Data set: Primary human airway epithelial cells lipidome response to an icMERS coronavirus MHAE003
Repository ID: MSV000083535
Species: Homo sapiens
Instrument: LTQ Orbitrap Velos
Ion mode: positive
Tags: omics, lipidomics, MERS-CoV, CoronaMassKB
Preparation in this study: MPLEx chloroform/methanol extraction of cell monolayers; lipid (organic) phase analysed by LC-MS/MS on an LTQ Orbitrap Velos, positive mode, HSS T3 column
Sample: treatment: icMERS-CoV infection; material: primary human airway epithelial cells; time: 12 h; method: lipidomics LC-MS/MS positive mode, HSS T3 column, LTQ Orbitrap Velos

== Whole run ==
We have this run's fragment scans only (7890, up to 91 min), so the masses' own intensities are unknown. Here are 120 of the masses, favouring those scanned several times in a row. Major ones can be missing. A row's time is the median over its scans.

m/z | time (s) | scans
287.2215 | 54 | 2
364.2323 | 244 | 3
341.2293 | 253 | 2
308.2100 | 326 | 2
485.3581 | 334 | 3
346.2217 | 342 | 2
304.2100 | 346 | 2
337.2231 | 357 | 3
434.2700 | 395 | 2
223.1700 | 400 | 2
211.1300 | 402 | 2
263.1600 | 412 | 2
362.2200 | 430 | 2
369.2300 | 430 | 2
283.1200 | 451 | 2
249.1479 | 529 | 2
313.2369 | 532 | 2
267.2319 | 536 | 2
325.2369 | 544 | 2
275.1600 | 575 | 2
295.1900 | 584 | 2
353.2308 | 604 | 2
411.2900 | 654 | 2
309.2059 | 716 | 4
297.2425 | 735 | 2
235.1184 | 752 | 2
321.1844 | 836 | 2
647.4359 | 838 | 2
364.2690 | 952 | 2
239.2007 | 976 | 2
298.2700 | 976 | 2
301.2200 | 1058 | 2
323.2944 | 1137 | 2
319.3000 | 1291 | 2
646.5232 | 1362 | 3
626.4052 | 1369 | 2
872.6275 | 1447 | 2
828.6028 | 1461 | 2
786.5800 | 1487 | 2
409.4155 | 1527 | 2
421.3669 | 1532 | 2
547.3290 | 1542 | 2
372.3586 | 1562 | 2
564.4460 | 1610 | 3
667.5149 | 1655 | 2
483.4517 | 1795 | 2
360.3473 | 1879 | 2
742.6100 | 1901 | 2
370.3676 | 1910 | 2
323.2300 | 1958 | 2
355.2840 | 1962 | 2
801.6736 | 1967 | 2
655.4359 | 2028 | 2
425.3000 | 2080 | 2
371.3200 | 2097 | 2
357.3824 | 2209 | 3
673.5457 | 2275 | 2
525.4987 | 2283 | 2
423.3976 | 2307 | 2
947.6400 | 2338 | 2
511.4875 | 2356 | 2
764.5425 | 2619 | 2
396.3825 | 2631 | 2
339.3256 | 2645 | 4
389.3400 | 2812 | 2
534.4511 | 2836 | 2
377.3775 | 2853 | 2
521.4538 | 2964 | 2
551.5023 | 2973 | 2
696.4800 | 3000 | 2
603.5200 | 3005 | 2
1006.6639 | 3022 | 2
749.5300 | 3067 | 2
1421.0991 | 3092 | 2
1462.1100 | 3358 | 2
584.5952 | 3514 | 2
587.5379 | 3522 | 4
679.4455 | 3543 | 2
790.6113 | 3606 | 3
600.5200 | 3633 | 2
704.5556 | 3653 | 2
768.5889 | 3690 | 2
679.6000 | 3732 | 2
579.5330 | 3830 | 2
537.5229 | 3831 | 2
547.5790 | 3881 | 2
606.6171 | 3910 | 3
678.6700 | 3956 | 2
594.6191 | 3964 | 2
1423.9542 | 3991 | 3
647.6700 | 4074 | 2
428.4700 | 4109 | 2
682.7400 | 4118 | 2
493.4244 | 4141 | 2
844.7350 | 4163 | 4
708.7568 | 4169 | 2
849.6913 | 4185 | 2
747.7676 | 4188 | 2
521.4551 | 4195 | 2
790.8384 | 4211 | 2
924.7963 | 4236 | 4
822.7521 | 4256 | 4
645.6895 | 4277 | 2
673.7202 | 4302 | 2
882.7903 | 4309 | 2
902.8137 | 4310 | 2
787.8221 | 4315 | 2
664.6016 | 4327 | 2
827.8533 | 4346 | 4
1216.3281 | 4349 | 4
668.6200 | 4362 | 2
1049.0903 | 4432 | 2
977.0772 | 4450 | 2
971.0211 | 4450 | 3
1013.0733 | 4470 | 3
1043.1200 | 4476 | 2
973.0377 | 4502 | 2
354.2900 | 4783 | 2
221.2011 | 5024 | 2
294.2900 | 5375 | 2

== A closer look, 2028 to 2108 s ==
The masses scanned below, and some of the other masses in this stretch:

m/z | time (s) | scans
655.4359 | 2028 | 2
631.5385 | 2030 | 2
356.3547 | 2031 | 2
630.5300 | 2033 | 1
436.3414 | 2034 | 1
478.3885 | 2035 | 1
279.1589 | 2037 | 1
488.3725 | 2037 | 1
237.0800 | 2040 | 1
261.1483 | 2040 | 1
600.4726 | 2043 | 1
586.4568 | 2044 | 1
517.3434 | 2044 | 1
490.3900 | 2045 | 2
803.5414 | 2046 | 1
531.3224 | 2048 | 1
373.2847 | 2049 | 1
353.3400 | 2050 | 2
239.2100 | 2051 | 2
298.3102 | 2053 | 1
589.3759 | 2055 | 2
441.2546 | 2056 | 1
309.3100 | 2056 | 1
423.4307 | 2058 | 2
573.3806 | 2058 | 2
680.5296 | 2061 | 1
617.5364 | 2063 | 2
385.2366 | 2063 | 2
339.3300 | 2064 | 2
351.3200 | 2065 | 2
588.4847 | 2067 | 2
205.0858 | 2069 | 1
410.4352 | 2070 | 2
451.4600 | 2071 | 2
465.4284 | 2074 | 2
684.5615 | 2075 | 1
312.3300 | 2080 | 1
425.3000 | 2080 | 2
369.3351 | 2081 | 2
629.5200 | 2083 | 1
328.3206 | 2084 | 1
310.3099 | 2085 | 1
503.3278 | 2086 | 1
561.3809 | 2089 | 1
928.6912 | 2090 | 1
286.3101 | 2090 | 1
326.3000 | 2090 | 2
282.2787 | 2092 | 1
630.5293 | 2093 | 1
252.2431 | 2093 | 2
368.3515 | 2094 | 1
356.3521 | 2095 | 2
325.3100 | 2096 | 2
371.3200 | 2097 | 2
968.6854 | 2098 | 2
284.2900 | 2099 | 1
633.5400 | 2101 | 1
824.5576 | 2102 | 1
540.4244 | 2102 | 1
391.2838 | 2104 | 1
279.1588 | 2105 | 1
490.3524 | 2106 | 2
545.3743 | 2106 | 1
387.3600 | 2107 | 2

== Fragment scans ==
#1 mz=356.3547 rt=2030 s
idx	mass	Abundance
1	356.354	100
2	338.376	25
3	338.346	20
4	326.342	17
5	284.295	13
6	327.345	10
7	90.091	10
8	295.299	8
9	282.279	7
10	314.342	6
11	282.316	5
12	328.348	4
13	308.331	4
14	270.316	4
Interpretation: Mass differences fit H2O to 338.346. Small ions: 90.091 C4H12NO+. No confident formula. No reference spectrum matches.

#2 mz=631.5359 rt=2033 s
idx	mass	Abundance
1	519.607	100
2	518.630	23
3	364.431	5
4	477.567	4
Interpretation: Reads as inorganic or metal-containing ion. This scan alone may not settle the call.

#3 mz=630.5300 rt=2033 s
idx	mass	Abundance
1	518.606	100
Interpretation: Reads as inorganic or metal-containing ion. This scan alone may not settle the call.

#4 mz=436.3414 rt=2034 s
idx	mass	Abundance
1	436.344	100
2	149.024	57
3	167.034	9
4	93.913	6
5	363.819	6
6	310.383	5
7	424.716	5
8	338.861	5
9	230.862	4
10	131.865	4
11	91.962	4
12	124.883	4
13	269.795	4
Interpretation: Tentative composition C26H46NO4+. Likely class: Benzene and substituted derivatives.
Annotated peaks: m/z 149.024 C8H5O3+; m/z 167.034 C8H7O4+; m/z 436.344 C26H46NO4+ (precursor)
Possible structures for C26H42O4 [M+NH4]+ (probability): 0.13 Dinonyl phthalate, CCCCCCCCCOC(=O)c1ccccc1C(=O)OCCCCCCCCC; 0.07 2-octadecoxycarbonylbenzoic acid, CCCCCCCCCCCCCCCCCCOC(=O)c1ccccc1C(=O)O; 0.05 2-(16-methylheptadecan-7-yloxycarbonyl)benzoic acid, CCCCCCC(CCCCCCCCC(C)C)OC(=O)c1ccccc1C(=O)O; 0.05 Octyl decyl phthalate, CCCCCCCCCCOC(=O)c1ccccc1C(=O)OCCCCCCCC; 0.03 Di(2,6-dimethyl-4-heptyl) phthalate, CC(C)CC(CC(C)C)OC(=O)c1ccccc1C(=O)OC(CC(C)C)CC(C)C; 0.67 not listed

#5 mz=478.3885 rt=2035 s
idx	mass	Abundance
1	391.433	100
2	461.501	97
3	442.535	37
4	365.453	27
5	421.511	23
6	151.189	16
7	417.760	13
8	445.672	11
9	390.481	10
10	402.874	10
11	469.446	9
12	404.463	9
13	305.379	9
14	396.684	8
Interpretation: Ion formula C29H52NO4+; adduct and structure open. This scan alone may not settle the call.

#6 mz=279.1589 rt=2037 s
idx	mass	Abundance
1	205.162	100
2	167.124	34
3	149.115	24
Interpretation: Tentative composition C16H23O4+. This ion alone may not settle the call. Much of the strong signal is not assigned to this ion.

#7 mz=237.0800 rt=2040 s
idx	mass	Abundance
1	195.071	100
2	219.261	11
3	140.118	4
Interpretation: Mass differences fit C2H2O to 195.071. Formula candidates: C10H13N4OS+, score 0.27. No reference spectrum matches.

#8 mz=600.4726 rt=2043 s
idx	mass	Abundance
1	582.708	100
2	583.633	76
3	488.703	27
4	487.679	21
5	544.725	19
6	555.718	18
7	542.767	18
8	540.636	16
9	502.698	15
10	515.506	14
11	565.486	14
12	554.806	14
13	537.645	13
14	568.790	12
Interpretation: Tentative composition C34H67NO5P+. This scan alone may not settle the call. Much of the strong signal is not assigned to this ion.

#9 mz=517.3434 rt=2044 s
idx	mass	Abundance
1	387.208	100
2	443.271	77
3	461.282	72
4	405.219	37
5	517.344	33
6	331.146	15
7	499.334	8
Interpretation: Mass differences fit C4H8 to 461.282. Formula candidates: C31H50O4P+, score 0.51. Top candidate: [M+H]+ of C31H49O4P. Under C31H50O4P+: fragment formulas: 499.334 C31H48O3P+, 461.282 C27H42O4P+, 443.271 C27H40O3P+, 405.219 C23H34O4P+, 387.208 C23H32O3P+, 331.146 C19H24O3P+. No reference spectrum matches.

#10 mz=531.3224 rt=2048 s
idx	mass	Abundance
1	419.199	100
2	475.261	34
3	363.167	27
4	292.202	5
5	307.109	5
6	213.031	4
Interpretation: Tentative composition C31H48O5P+.
Annotated peaks: m/z 213.031 C9H10O4P+; m/z 307.109 C16H20O4P+; m/z 419.199 C23H32O5P+; m/z 475.261 C27H40O5P+

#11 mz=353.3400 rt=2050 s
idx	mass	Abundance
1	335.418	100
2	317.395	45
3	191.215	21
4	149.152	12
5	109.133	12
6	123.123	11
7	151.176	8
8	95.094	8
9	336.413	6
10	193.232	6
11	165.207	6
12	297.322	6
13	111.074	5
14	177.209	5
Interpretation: Ion formula C23H45O2+; adduct and structure open. This scan alone may not settle the call. Much of the strong signal is not assigned to this ion.

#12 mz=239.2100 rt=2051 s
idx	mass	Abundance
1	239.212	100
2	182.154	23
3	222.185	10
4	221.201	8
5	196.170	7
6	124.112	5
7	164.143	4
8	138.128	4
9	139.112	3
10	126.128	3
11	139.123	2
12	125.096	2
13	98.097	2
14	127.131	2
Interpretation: C14H27N2O+; most likely C14H26N2O as [M+H]+. No structure assigned.
Annotated peaks: m/z 98.097 C6H12N+; m/z 124.112 C8H14N+; m/z 125.096 C8H13O+; m/z 126.128 C8H16N+; m/z 138.128 C9H16N+; m/z 139.112 C9H15O+; m/z 139.123 C8H15N2+; m/z 164.143 C11H18N+; m/z 182.154 C11H20NO+; m/z 196.170 C12H22NO+; m/z 221.201 C14H25N2+; m/z 222.185 C14H24NO+; m/z 239.212 C14H27N2O+ (precursor)

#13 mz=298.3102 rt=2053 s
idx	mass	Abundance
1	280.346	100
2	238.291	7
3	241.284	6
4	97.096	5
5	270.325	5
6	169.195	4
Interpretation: Ion formula C19H40NO+; adduct and structure open. Much of the strong signal is not assigned to this ion.

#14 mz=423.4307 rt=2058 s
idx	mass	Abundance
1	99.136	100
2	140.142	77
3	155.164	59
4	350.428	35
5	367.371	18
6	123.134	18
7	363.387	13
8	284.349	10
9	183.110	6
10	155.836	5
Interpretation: Tentative composition C27H55N2O+. This scan alone may not settle the call. Much of the strong signal is not assigned to this ion.

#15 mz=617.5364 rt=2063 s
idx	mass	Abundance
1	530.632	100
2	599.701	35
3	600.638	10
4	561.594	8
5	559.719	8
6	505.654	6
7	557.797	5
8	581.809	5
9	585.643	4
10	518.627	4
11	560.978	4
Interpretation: Reads as inorganic or metal-containing ion.

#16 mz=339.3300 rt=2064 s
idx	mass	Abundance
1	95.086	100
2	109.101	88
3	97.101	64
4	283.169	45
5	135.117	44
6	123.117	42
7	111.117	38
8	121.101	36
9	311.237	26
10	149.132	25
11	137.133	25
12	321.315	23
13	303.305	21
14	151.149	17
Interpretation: Small ions: 137.133 C10H17+, 135.117 C10H15+, 123.117 C9H15+, 121.101 C9H13+, 111.117 C8H15+, 109.101 C8H13+, 97.101 C7H13+, 95.086 C7H11+. No confident formula. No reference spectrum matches.

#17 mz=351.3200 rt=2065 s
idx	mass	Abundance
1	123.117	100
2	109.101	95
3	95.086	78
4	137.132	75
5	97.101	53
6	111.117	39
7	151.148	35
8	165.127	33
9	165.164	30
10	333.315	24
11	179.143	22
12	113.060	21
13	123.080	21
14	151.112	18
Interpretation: Small ions: 151.148 C11H19+, 151.112 C10H15O+, 137.132 C10H17+, 123.117 C9H15+, 113.060 C6H9O2+, 111.117 C8H15+, 109.101 C8H13+, 97.101 C7H13+, 95.086 C7H11+. No confident formula. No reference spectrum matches.

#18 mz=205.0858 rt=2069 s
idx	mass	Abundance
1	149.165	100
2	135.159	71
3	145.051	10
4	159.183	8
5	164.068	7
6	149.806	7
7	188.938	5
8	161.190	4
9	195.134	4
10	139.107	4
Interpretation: Tentative composition C12H13O3+. This scan alone may not settle the call. Much of the strong signal is not assigned to this ion.

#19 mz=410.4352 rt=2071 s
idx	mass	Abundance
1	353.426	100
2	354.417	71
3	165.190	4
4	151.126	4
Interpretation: Ion formula C27H56NO+; adduct and structure open. This scan alone may not settle the call. Much of the strong signal is not assigned to this ion.

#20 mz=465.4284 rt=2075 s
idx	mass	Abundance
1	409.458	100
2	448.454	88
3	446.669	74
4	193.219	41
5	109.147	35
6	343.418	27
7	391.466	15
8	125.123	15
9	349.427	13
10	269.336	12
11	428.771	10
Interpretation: Ion formula C30H57O3+; adduct and structure open. This scan alone may not settle the call. Much of the strong signal is not assigned to this ion.

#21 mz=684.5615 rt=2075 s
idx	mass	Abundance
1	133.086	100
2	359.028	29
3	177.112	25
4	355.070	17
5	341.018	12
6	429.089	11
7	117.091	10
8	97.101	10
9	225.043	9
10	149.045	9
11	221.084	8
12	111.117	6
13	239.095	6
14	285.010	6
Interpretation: Reads as siloxane background ion.

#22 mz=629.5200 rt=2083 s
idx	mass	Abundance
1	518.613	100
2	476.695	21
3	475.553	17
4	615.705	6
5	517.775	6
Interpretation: Reads as inorganic or metal-containing ion.

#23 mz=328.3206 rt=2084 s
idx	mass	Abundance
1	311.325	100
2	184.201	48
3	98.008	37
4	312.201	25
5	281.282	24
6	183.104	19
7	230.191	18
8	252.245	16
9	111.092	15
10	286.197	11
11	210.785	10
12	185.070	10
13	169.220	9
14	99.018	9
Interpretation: Tentative composition C20H42NO2+. Much of the strong signal is not assigned to this ion.

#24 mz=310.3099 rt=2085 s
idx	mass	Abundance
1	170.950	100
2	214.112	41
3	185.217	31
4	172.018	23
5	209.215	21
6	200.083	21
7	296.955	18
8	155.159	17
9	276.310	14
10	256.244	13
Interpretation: Tentative composition C20H40NO+. This scan alone may not settle the call. Much of the strong signal is not assigned to this ion.

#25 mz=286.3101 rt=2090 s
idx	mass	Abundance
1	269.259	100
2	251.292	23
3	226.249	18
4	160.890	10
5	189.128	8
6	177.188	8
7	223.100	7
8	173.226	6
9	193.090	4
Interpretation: Tentative composition C18H40NO+. This scan alone may not settle the call. Much of the strong signal is not assigned to this ion.

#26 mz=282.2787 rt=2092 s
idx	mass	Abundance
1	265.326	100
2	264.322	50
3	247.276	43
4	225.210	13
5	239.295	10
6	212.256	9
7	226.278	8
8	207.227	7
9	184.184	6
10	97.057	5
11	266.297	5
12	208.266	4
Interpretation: Tentative composition C18H36NO+. Much of the strong signal is not assigned to this ion.

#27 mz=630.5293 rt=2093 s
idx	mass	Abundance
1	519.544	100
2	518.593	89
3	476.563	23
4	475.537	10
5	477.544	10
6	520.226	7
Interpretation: Reads as inorganic or metal-containing ion. This scan alone may not settle the call.

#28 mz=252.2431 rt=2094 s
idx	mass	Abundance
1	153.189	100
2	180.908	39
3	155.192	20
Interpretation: Ion formula C15H30N3+; adduct and structure open. This scan alone may not settle the call. Much of the strong signal is not assigned to this ion.

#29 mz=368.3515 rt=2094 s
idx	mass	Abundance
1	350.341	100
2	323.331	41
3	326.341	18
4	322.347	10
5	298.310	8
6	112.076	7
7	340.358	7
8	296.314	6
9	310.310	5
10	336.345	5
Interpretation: Tentative composition C23H46NO2+. This scan alone may not settle the call.
Annotated peaks: m/z 298.310 C19H40NO+; m/z 310.310 C20H40NO+; m/z 322.347 C22H44N+; m/z 323.331 C22H43O+; m/z 326.341 C21H44NO+; m/z 340.358 C22H46NO+; m/z 350.341 C23H44NO+

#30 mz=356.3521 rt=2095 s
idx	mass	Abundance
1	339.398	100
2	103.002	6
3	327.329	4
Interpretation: Tentative composition C22H46NO2+. Much of the strong signal is not assigned to this ion.

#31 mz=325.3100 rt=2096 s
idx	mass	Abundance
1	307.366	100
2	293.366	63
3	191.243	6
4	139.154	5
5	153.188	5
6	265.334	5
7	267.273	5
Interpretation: Ion formula C21H41O2+; adduct and structure open. This scan alone may not settle the call. Much of the strong signal is not assigned to this ion.

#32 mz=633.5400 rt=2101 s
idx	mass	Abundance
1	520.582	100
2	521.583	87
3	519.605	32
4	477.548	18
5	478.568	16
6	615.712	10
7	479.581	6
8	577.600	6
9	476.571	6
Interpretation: Reads as inorganic or metal-containing ion.

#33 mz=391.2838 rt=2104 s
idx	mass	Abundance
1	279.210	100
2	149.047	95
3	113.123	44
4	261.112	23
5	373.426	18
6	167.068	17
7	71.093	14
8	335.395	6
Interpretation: Tentative composition C24H39O4+. Much of the strong signal is not assigned to this ion.

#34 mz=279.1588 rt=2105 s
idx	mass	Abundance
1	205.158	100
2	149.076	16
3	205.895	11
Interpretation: Tentative composition C16H23O4+. This scan alone may not settle the call.

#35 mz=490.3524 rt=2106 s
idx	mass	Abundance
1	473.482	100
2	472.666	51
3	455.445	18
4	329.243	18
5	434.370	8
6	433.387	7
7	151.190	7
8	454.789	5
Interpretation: Tentative composition C29H48NO5+. This scan alone may not settle the call. Much of the strong signal is not assigned to this ion.

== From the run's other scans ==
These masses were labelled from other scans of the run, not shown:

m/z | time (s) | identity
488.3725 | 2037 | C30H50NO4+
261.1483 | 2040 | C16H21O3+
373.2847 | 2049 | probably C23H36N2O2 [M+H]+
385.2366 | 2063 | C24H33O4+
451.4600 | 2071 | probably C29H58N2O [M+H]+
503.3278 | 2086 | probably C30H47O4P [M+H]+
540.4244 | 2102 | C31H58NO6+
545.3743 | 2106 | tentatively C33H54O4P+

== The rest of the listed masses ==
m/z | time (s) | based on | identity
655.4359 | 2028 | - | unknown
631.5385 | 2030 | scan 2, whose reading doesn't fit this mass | unknown
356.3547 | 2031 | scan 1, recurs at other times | unknown (perhaps background, or a peak's tail)
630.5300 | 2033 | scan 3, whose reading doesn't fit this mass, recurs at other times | unknown (perhaps background, or a peak's tail)
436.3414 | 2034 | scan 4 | tentatively C26H46NO4+
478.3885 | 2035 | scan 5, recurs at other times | probably C29H52NO4+ (perhaps background, or a peak's tail)
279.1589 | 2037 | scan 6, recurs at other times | tentatively C16H23O4+ (the spectrum may be mixed) (perhaps background, or a peak's tail)
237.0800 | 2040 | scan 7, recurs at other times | unknown (perhaps background, or a peak's tail)
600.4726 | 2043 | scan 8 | tentatively C34H67NO5P+ (the spectrum may be mixed)
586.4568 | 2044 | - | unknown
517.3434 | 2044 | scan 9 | unknown
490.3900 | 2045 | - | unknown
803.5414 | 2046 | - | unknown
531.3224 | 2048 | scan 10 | tentatively C31H48O5P+
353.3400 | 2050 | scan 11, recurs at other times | probably C23H45O2+ (the spectrum may be mixed) (perhaps background, or a peak's tail)
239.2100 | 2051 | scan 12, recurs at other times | probably C14H26N2O [M+H]+ (perhaps background, or a peak's tail)
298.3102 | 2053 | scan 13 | probably C19H40NO+ (the spectrum may be mixed)
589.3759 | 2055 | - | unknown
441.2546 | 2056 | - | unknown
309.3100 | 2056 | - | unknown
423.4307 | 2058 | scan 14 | tentatively C27H55N2O+ (the spectrum may be mixed)
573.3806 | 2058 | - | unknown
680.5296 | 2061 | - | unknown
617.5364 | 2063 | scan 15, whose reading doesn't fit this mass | unknown
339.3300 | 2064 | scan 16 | unknown
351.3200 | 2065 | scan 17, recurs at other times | unknown (perhaps background, or a peak's tail)
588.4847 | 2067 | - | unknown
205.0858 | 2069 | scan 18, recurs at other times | tentatively C12H13O3+ (the spectrum may be mixed) (perhaps background, or a peak's tail)
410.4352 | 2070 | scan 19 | probably C27H56NO+ (the spectrum may be mixed)
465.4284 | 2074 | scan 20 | probably C30H57O3+ (the spectrum may be mixed)
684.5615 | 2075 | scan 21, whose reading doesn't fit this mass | unknown
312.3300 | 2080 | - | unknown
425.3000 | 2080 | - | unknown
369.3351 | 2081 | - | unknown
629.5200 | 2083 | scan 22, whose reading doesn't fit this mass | unknown
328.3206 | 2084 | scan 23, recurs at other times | tentatively C20H42NO2+ (the spectrum may be mixed) (perhaps background, or a peak's tail)
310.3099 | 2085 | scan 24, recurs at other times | tentatively C20H40NO+ (the spectrum may be mixed) (perhaps background, or a peak's tail)
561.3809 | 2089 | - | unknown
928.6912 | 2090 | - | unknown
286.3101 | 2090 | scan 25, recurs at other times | tentatively C18H40NO+ (the spectrum may be mixed) (perhaps background, or a peak's tail)
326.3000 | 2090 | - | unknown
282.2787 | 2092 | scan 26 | tentatively C18H36NO+ (the spectrum may be mixed)
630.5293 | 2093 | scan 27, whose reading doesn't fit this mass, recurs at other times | unknown (perhaps background, or a peak's tail)
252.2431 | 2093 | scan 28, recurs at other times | probably C15H30N3+ (the spectrum may be mixed) (perhaps background, or a peak's tail)
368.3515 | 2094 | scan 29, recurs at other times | tentatively C23H46NO2+ (perhaps background, or a peak's tail)
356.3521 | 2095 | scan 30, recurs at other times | tentatively C22H46NO2+ (the spectrum may be mixed) (perhaps background, or a peak's tail)
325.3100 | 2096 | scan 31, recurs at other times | probably C21H41O2+ (the spectrum may be mixed) (perhaps background, or a peak's tail)
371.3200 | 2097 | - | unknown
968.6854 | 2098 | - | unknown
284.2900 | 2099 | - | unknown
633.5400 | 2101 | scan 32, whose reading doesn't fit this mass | unknown
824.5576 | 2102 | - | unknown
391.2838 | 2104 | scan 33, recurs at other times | tentatively C24H39O4+ (the spectrum may be mixed) (perhaps background, or a peak's tail)
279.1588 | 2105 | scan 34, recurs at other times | tentatively C16H23O4+ (perhaps background, or a peak's tail)
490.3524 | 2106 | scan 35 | tentatively C29H48NO5+ (the spectrum may be mixed)
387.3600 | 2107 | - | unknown